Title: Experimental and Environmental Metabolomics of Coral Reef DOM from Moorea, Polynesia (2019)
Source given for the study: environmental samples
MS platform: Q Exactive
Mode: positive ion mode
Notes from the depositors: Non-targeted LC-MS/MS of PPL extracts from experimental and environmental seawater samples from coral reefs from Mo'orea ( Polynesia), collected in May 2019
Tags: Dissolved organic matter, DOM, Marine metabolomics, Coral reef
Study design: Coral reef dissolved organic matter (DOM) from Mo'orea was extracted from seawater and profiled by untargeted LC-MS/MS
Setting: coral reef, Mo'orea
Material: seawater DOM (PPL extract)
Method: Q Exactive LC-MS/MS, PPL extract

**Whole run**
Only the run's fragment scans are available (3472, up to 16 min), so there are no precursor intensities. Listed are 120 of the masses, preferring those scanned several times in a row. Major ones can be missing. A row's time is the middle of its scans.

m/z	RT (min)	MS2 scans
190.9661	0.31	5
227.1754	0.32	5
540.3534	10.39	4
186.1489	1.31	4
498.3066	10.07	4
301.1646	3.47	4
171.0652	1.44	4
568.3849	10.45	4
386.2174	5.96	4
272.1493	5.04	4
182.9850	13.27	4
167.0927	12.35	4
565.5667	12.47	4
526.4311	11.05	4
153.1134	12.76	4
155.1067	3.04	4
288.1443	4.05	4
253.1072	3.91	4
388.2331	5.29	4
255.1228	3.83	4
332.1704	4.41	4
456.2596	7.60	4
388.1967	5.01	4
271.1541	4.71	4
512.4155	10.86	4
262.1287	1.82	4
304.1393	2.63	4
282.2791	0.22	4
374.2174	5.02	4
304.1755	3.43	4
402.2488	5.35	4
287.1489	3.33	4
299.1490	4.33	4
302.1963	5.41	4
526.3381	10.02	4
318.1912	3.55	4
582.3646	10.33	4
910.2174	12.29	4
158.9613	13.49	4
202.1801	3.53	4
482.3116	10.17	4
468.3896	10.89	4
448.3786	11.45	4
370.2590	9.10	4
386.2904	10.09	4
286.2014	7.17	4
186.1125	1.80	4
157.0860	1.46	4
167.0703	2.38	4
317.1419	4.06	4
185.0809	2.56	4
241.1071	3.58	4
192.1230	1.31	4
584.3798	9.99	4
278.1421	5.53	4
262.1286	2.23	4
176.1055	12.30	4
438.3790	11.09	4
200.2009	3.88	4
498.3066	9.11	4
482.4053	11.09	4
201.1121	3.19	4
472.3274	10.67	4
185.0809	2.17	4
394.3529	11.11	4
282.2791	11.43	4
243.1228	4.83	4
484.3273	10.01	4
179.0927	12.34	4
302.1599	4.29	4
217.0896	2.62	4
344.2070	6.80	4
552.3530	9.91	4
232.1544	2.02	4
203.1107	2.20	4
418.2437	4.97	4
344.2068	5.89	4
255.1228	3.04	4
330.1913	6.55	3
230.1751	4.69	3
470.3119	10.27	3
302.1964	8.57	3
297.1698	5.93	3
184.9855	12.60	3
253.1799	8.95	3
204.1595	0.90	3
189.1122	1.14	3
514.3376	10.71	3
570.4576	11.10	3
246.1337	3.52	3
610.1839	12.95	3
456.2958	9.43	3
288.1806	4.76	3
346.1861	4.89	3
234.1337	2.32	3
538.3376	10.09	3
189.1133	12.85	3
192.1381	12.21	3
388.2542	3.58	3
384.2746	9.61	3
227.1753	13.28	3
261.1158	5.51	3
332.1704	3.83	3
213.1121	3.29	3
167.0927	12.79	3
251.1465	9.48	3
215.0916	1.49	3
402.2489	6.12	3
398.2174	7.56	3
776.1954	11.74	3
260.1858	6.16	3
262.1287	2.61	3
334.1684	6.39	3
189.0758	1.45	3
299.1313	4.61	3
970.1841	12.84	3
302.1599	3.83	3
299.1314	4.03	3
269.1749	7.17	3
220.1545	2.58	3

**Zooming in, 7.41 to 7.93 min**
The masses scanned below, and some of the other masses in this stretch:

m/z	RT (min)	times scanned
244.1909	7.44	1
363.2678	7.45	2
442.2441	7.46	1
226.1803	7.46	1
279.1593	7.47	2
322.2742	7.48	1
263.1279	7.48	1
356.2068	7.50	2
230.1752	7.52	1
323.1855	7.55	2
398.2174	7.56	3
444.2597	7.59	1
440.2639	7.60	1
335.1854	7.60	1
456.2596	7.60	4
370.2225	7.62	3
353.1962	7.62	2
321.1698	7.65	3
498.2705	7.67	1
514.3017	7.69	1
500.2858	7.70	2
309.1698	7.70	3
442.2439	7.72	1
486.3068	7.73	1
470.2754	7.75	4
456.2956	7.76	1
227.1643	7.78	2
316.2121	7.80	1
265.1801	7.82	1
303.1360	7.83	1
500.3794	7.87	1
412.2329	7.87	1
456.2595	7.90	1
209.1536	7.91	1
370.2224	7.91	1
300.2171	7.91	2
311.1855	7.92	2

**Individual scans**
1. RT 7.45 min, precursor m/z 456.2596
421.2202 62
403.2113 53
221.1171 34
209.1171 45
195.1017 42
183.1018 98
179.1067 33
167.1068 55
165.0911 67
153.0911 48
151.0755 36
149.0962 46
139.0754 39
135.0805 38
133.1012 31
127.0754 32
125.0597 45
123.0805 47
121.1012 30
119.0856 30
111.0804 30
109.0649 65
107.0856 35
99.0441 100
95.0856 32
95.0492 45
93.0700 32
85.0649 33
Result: C23H38NO8+; most likely C23H34O8 as [M+NH4]+. No structure assigned. (p = 0.90).
Peaks: 85.0649: C5H9O+ | 93.0700: C7H9+ | 95.0492: C6H7O+ | 95.0856: C7H11+ | 99.0441: C5H7O2+ | 107.0856: C8H11+ | 109.0649: C7H9O+ | 111.0804: C7H11O+ | 119.0856: C9H11+ | 179.1067: C11H15O2+ | 195.1017: C11H15O3+ | 209.1171: C12H17O3+ | 221.1171: C13H17O3+ | 403.2113: C23H31O6+ (2 H2O + NH3 lost)

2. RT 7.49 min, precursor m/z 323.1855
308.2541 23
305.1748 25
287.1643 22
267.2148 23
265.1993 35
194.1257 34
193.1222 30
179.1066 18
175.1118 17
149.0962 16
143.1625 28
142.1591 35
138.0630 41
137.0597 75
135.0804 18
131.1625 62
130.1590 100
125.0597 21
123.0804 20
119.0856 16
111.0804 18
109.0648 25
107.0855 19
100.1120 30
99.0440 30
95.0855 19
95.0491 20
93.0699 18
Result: Mass differences fit H2O to 305.1748, 2 H2O to 287.1643. Small ions: 142.1591 C9H20N+, 130.1590 C8H20N+, 119.0856 C9H11+, 111.0804 C7H11O+, 109.0648 C7H9O+, 107.0855 C8H11+, 100.1120 C6H14N+, 99.0440 C5H7O2+, 95.0855 C7H11+, 95.0491 C6H7O+, 93.0699 C7H9+.

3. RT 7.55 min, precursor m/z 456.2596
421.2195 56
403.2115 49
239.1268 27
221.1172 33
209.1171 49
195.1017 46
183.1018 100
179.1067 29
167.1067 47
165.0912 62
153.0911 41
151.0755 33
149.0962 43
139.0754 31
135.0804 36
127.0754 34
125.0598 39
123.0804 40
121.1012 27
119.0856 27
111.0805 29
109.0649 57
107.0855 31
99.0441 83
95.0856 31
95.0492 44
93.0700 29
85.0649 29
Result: C23H38NO8+; most likely C23H34O8 as [M+NH4]+. No structure assigned. (p = 0.90).
Peaks: 85.0649: C5H9O+ | 93.0700: C7H9+ | 95.0492: C6H7O+ | 95.0856: C7H11+ | 99.0441: C5H7O2+ | 107.0855: C8H11+ | 109.0649: C7H9O+ | 111.0805: C7H11O+ | 119.0856: C9H11+ | 179.1067: C11H15O2+ | 195.1017: C11H15O3+ | 209.1171: C12H17O3+ | 221.1172: C13H17O3+ | 403.2115: C23H31O6+ (2 H2O + NH3 lost)

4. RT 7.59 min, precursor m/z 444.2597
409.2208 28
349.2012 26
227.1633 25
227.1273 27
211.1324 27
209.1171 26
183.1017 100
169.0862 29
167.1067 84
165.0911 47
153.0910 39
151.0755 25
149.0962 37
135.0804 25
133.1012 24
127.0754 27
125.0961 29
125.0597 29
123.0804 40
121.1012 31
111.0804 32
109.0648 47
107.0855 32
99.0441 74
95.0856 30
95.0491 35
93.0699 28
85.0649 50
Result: C22H38NO8+; most likely C22H34O8 as [M+NH4]+. No structure assigned. (p = 0.95).
Peaks: 85.0649: C5H9O+ | 93.0699: C7H9+ | 95.0491: C6H7O+ | 95.0856: C7H11+ | 99.0441: C5H7O2+ | 107.0855: C8H11+ | 109.0648: C7H9O+ | 111.0804: C7H11O+ | 169.0862: C9H13O3+ | 209.1171: C12H17O3+ | 211.1324: C12H19O3+ | 227.1273: C12H19O4+ | 227.1633: C13H23O3+ | 349.2012: C20H29O5+

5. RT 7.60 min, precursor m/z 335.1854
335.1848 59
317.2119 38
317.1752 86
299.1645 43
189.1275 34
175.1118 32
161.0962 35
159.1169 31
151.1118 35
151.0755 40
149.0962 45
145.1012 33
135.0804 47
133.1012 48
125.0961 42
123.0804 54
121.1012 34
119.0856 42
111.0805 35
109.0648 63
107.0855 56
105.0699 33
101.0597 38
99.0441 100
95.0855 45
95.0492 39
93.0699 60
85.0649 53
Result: Ion formula C19H27O5+; adduct and structure open. A better scan would help confirm this. (p = 0.95).
Peaks: 85.0649: C5H9O+ | 93.0699: C7H9+ | 95.0492: C6H7O+ | 95.0855: C7H11+ | 99.0441: C5H7O2+ | 101.0597: C5H9O2+ | 105.0699: C8H9+ | 107.0855: C8H11+ | 109.0648: C7H9O+ | 111.0805: C7H11O+ | 119.0856: C9H11+ | 151.1118: C10H15O+ | 159.1169: C12H15+ | 161.0962: C11H13O+ | 175.1118: C12H15O+ | 189.1275: C13H17O+ | 299.1645: C19H23O3+ (2 H2O lost) | 317.1752: C19H25O4+ (H2O lost) | 335.1848: C19H27O5+ (precursor)

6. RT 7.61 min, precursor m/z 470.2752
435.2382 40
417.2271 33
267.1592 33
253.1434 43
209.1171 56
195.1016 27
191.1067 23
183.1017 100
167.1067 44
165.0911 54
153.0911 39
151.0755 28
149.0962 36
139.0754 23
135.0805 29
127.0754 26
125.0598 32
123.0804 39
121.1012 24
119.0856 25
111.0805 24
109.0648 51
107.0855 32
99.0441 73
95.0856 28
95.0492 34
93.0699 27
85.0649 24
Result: C24H40NO8+; most likely C24H36O8 as [M+NH4]+. No structure assigned. (p = 0.80).
Peaks: 85.0649: C5H9O+ | 93.0699: C7H9+ | 95.0492: C6H7O+ | 95.0856: C7H11+ | 99.0441: C5H7O2+ | 107.0855: C8H11+ | 109.0648: C7H9O+ | 111.0805: C7H11O+ | 119.0856: C9H11+ | 191.1067: C12H15O2+ | 195.1016: C11H15O3+ | 209.1171: C12H17O3+ | 253.1434: C14H21O4+ | 267.1592: C15H23O4+ | 417.2271: C24H33O6+ (2 H2O + NH3 lost) | 435.2382: C24H35O7+ (H2O + NH3 lost)

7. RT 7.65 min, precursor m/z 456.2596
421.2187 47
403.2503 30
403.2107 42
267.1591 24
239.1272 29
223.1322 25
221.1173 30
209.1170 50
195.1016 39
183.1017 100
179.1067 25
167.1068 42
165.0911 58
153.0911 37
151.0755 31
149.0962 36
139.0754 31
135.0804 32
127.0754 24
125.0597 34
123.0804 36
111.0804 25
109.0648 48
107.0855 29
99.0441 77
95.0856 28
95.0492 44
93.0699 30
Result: C23H38NO8+; most likely C23H34O8 as [M+NH4]+. No structure assigned. (p = 0.90).
Peaks: 93.0699: C7H9+ | 95.0492: C6H7O+ | 95.0856: C7H11+ | 99.0441: C5H7O2+ | 107.0855: C8H11+ | 109.0648: C7H9O+ | 111.0804: C7H11O+ | 179.1067: C11H15O2+ | 195.1016: C11H15O3+ | 209.1170: C12H17O3+ | 221.1173: C13H17O3+ | 223.1322: C13H19O3+ | 239.1272: C13H19O4+ | 267.1591: C15H23O4+ | 403.2107: C23H31O6+ (2 H2O + NH3 lost)

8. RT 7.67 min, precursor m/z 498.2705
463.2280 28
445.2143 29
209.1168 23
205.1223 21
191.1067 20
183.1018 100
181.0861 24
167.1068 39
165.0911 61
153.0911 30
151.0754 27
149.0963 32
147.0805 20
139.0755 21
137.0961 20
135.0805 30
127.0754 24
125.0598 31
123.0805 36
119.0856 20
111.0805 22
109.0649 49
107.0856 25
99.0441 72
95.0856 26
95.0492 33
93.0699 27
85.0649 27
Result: Tentative composition C25H40NO9+. (p = 0.84).
Peaks: 85.0649: C5H9O+ | 93.0699: C7H9+ | 95.0492: C6H7O+ | 95.0856: C7H11+ | 99.0441: C5H7O2+ | 107.0856: C8H11+ | 109.0649: C7H9O+ | 111.0805: C7H11O+ | 119.0856: C9H11+ | 147.0805: C10H11O+ | 181.0861: C10H13O3+ | 191.1067: C12H15O2+ | 205.1223: C13H17O2+ | 209.1168: C12H17O3+

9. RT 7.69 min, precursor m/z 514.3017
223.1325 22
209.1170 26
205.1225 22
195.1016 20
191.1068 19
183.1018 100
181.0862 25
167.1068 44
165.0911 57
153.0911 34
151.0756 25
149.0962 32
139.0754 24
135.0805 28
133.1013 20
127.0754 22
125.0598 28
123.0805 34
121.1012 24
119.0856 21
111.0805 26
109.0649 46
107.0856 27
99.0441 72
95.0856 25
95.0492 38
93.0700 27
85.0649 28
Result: C26H44NO9+; most likely C26H40O9 as [M+NH4]+. No structure assigned. (p = 0.87).
Peaks: 85.0649: C5H9O+ | 93.0700: C7H9+ | 95.0492: C6H7O+ | 95.0856: C7H11+ | 99.0441: C5H7O2+ | 107.0856: C8H11+ | 109.0649: C7H9O+ | 111.0805: C7H11O+ | 119.0856: C9H11+ | 181.0862: C10H13O3+ | 191.1068: C12H15O2+ | 195.1016: C11H15O3+ | 205.1225: C13H17O2+ | 209.1170: C12H17O3+ | 223.1325: C13H19O3+

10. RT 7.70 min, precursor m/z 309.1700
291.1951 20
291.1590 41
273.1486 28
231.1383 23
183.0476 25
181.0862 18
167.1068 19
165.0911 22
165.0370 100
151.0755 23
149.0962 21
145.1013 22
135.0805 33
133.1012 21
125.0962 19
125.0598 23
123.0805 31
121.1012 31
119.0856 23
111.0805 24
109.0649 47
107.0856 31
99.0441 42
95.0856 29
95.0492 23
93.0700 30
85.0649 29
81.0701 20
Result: Ion formula C17H25O5+; adduct and structure open. (p = 1.00).
Peaks: 81.0701: C6H9+ | 85.0649: C5H9O+ | 93.0700: C7H9+ | 95.0492: C6H7O+ | 95.0856: C7H11+ | 99.0441: C5H7O2+ | 107.0856: C8H11+ | 109.0649: C7H9O+ | 111.0805: C7H11O+ | 119.0856: C9H11+ | 181.0862: C10H13O3+ | 231.1383: C15H19O2+ (C2H6O3 lost) | 273.1486: C17H21O3+ (2 H2O lost) | 291.1590: C17H23O4+ (H2O lost)

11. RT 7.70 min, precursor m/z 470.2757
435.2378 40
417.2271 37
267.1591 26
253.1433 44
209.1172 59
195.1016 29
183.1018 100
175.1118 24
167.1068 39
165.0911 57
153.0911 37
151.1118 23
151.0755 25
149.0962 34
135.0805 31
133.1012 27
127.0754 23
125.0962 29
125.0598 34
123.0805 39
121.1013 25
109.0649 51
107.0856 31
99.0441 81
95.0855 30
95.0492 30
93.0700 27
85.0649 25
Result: C24H40NO8+; most likely C24H36O8 as [M+NH4]+. No structure assigned. (p = 0.80).
Peaks: 85.0649: C5H9O+ | 93.0700: C7H9+ | 95.0492: C6H7O+ | 95.0855: C7H11+ | 99.0441: C5H7O2+ | 107.0856: C8H11+ | 109.0649: C7H9O+ | 151.1118: C10H15O+ | 175.1118: C12H15O+ | 195.1016: C11H15O3+ | 209.1172: C12H17O3+ | 253.1433: C14H21O4+ | 267.1591: C15H23O4+ | 417.2271: C24H33O6+ (2 H2O + NH3 lost) | 435.2378: C24H35O7+ (H2O + NH3 lost)

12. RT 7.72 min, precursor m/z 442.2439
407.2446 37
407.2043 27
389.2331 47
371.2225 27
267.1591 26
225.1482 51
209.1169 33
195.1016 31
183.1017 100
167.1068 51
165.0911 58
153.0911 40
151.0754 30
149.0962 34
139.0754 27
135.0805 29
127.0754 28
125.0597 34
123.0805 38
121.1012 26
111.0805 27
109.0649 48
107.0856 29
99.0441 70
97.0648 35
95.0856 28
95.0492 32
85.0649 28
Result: Tentative composition C22H36NO8+. (p = 0.52).
Peaks: 85.0649: C5H9O+ | 95.0492: C6H7O+ | 95.0856: C7H11+ | 97.0648: C6H9O+ | 99.0441: C5H7O2+ | 107.0856: C8H11+ | 109.0649: C7H9O+ | 111.0805: C7H11O+ | 195.1016: C11H15O3+ | 209.1169: C12H17O3+ | 225.1482: C13H21O3+ | 267.1591: C15H23O4+

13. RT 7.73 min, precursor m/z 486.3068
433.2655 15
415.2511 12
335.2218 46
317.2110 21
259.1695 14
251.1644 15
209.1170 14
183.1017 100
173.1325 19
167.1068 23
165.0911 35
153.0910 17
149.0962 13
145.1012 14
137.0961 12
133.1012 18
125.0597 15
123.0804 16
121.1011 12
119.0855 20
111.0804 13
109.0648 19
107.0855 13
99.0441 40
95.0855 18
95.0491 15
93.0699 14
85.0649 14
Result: C25H44NO8+; most likely C25H40O8 as [M+NH4]+. No structure assigned. (p = 0.86).
Peaks: 85.0649: C5H9O+ | 93.0699: C7H9+ | 95.0491: C6H7O+ | 95.0855: C7H11+ | 99.0441: C5H7O2+ | 107.0855: C8H11+ | 109.0648: C7H9O+ | 111.0804: C7H11O+ | 119.0855: C9H11+ | 173.1325: C13H17+ | 209.1170: C12H17O3+ | 251.1644: C15H23O3+ | 259.1695: C17H23O2+ | 335.2218: C20H31O4+

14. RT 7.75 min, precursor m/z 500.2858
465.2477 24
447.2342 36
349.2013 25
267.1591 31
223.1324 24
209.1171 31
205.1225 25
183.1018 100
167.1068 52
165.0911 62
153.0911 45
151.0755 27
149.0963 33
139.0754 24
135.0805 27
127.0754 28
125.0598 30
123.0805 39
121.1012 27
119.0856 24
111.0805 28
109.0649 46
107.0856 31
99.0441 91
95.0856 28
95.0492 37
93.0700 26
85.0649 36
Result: Tentative composition C25H42NO9+. Another ion of the same compound would help confirm this. (p = 0.85).
Peaks: 85.0649: C5H9O+ | 93.0700: C7H9+ | 95.0492: C6H7O+ | 95.0856: C7H11+ | 99.0441: C5H7O2+ | 107.0856: C8H11+ | 109.0649: C7H9O+ | 111.0805: C7H11O+ | 119.0856: C9H11+ | 205.1225: C13H17O2+ | 209.1171: C12H17O3+ | 223.1324: C13H19O3+ | 267.1591: C15H23O4+ | 349.2013: C20H29O5+ | 465.2477: C25H37O8+ (H2O + NH3 lost)

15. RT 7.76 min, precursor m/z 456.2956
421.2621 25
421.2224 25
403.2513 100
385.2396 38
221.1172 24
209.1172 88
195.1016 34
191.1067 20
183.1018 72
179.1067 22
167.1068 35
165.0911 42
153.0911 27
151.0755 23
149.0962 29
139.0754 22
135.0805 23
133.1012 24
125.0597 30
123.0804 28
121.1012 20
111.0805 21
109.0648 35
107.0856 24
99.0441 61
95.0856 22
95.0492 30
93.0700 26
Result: C24H42NO7+; most likely C24H38O7 as [M+NH4]+. No structure assigned. (p = 0.88).
Peaks: 93.0700: C7H9+ | 95.0492: C6H7O+ | 95.0856: C7H11+ | 99.0441: C5H7O2+ | 107.0856: C8H11+ | 109.0648: C7H9O+ | 111.0805: C7H11O+ | 179.1067: C11H15O2+ | 191.1067: C12H15O2+ | 195.1016: C11H15O3+ | 209.1172: C12H17O3+ | 221.1172: C13H17O3+

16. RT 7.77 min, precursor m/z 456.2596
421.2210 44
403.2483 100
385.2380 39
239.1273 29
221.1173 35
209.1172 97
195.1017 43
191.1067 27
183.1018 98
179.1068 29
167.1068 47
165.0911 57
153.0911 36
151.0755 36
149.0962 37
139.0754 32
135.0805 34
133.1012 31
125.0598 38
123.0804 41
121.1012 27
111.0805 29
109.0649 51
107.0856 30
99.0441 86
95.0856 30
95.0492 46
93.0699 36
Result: C23H38NO8+; most likely C23H34O8 as [M+NH4]+. No structure assigned. (p = 0.90).
Peaks: 93.0699: C7H9+ | 95.0492: C6H7O+ | 95.0856: C7H11+ | 99.0441: C5H7O2+ | 107.0856: C8H11+ | 109.0649: C7H9O+ | 111.0805: C7H11O+ | 179.1068: C11H15O2+ | 191.1067: C12H15O2+ | 195.1017: C11H15O3+ | 209.1172: C12H17O3+ | 221.1173: C13H17O3+ | 239.1273: C13H19O4+ | 421.2210: C23H33O7+ (H2O + NH3 lost)

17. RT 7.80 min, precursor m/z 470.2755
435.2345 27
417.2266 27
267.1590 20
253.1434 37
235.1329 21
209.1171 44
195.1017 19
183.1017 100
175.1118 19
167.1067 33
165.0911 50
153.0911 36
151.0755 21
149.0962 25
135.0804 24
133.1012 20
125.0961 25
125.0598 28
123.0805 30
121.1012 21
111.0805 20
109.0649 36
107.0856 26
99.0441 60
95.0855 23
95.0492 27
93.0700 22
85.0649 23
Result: C24H40NO8+; most likely C24H36O8 as [M+NH4]+. No structure assigned. (p = 0.80).
Peaks: 85.0649: C5H9O+ | 93.0700: C7H9+ | 95.0492: C6H7O+ | 95.0855: C7H11+ | 99.0441: C5H7O2+ | 107.0856: C8H11+ | 109.0649: C7H9O+ | 111.0805: C7H11O+ | 175.1118: C12H15O+ | 195.1017: C11H15O3+ | 209.1171: C12H17O3+ | 235.1329: C14H19O3+ | 253.1434: C14H21O4+ | 267.1590: C15H23O4+ | 417.2266: C24H33O6+ (2 H2O + NH3 lost)

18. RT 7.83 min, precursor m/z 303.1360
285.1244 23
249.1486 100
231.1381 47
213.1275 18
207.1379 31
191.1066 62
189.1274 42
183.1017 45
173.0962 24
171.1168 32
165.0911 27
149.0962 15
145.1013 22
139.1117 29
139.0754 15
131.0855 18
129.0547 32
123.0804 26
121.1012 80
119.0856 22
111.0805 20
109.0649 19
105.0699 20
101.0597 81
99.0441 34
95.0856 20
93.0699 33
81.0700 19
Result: Tentative formulas, best first: C15H24ClO4+ 0.20. Mass differences fit H2O to 285.1244. Small ions: 171.1168 C13H15+, 139.1117 C9H15O+, 131.0855 C10H11+, 129.0547 C6H9O3+, 119.0856 C9H11+, 111.0805 C7H11O+, 109.0649 C7H9O+, 105.0699 C8H9+, 101.0597 C5H9O2+, 99.0441 C5H7O2+, 95.0856 C7H11+, 93.0699 C7H9+, 81.0700 C6H9+.

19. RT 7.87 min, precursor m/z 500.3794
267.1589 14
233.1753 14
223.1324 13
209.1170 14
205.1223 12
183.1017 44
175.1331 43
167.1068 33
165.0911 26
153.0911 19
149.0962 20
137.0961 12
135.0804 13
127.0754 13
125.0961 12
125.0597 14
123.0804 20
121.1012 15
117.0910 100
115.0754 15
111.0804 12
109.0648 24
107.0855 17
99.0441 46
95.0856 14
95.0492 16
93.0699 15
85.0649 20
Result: Tentatively PPG (8), CC(O)COC(C)COC(C)COC(C)COC(C)COC(C)COC(C)COC(C)CO or a related isomer (C24H50O9, [M+NH4]+). (p = 0.55).
Structure candidates for C24H50O9 [M+NH4]+, most likely first: PPG (8), CC(O)COC(C)COC(C)COC(C)COC(C)COC(C)COC(C)COC(C)CO, p=21% | CC(O)COC(C)COC(C)COC(C)COCC(C)OCC(C)OCC(C)OCC(C)O, p=4% | OCCCOCCCOCCCOCCCOCCCOCCCOCCCOCCCO, p=3% | other, p=72%
Peaks: 85.0649: C5H9O+ | 93.0699: C7H9+ | 95.0492: C6H7O+ | 95.0856: C7H11+ | 99.0441: C5H7O2+ | 107.0855: C8H11+ | 109.0648: C7H9O+ | 111.0804: C7H11O+ | 115.0754: C6H11O2+ | 117.0910: C6H13O2+ | 175.1331: C9H19O3+ | 205.1223: C13H17O2+ | 209.1170: C12H17O3+ | 223.1324: C13H19O3+ | 233.1753: C12H25O4+ | 267.1589: C15H23O4+

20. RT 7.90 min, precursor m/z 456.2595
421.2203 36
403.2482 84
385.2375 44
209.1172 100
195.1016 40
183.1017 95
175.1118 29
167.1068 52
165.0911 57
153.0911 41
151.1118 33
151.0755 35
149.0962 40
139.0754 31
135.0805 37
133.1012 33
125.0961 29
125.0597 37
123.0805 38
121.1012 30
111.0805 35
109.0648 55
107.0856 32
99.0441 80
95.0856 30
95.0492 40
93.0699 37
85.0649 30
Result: C23H38NO8+; most likely C23H34O8 as [M+NH4]+. No structure assigned. (p = 0.89).
Peaks: 85.0649: C5H9O+ | 93.0699: C7H9+ | 95.0492: C6H7O+ | 95.0856: C7H11+ | 99.0441: C5H7O2+ | 107.0856: C8H11+ | 109.0648: C7H9O+ | 111.0805: C7H11O+ | 151.1118: C10H15O+ | 175.1118: C12H15O+ | 195.1016: C11H15O3+ | 209.1172: C12H17O3+

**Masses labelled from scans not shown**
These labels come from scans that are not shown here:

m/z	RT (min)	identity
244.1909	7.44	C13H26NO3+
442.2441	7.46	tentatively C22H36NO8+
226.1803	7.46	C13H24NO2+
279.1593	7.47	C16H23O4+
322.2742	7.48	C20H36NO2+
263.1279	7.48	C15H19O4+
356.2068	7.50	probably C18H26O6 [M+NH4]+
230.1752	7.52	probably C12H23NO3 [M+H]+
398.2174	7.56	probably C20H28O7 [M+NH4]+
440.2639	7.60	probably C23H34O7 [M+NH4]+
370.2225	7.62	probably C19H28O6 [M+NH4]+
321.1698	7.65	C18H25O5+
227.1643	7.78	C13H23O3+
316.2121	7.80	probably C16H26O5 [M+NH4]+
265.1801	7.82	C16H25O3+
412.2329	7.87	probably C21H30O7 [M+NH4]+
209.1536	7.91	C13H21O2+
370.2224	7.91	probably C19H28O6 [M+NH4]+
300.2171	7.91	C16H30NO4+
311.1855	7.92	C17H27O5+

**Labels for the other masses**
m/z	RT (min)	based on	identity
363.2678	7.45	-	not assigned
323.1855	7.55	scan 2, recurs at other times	not assigned (perhaps background, or a peak's tail)
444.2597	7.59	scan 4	probably C22H34O8 [M+NH4]+
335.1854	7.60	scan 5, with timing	probably [M+H-H2O]+ of the molecule that gives 370.2225 (C19H28O6)
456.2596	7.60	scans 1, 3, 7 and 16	probably C23H34O8 [M+NH4]+
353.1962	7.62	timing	probably [M+H]+ of the molecule that gives 370.2225 (C19H28O6)
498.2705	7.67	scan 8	tentatively C25H40NO9+
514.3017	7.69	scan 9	probably C26H40O9 [M+NH4]+
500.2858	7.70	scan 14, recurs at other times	tentatively C25H42NO9+ (perhaps background, or a peak's tail)
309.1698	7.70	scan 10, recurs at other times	C17H25O5+ (perhaps background, or a peak's tail)
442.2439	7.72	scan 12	tentatively C22H36NO8+
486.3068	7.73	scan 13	probably C25H40O8 [M+NH4]+
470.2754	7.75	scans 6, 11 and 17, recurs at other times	probably C24H36O8 [M+NH4]+ (perhaps background, or a peak's tail)
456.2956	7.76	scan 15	probably C24H38O7 [M+NH4]+
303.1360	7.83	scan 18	not assigned
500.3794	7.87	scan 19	tentatively PPG (8) or an isomer, C24H50O9 [M+NH4]+, usually a lab contaminant
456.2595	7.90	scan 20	probably C23H34O8 [M+NH4]+

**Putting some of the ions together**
- At 7.62 min, 3 masses probably come from one molecule, C19H28O6: 370.2225 [M+NH4]+, 353.1962 [M+H]+ and 335.1854 [M+H-H2O]+.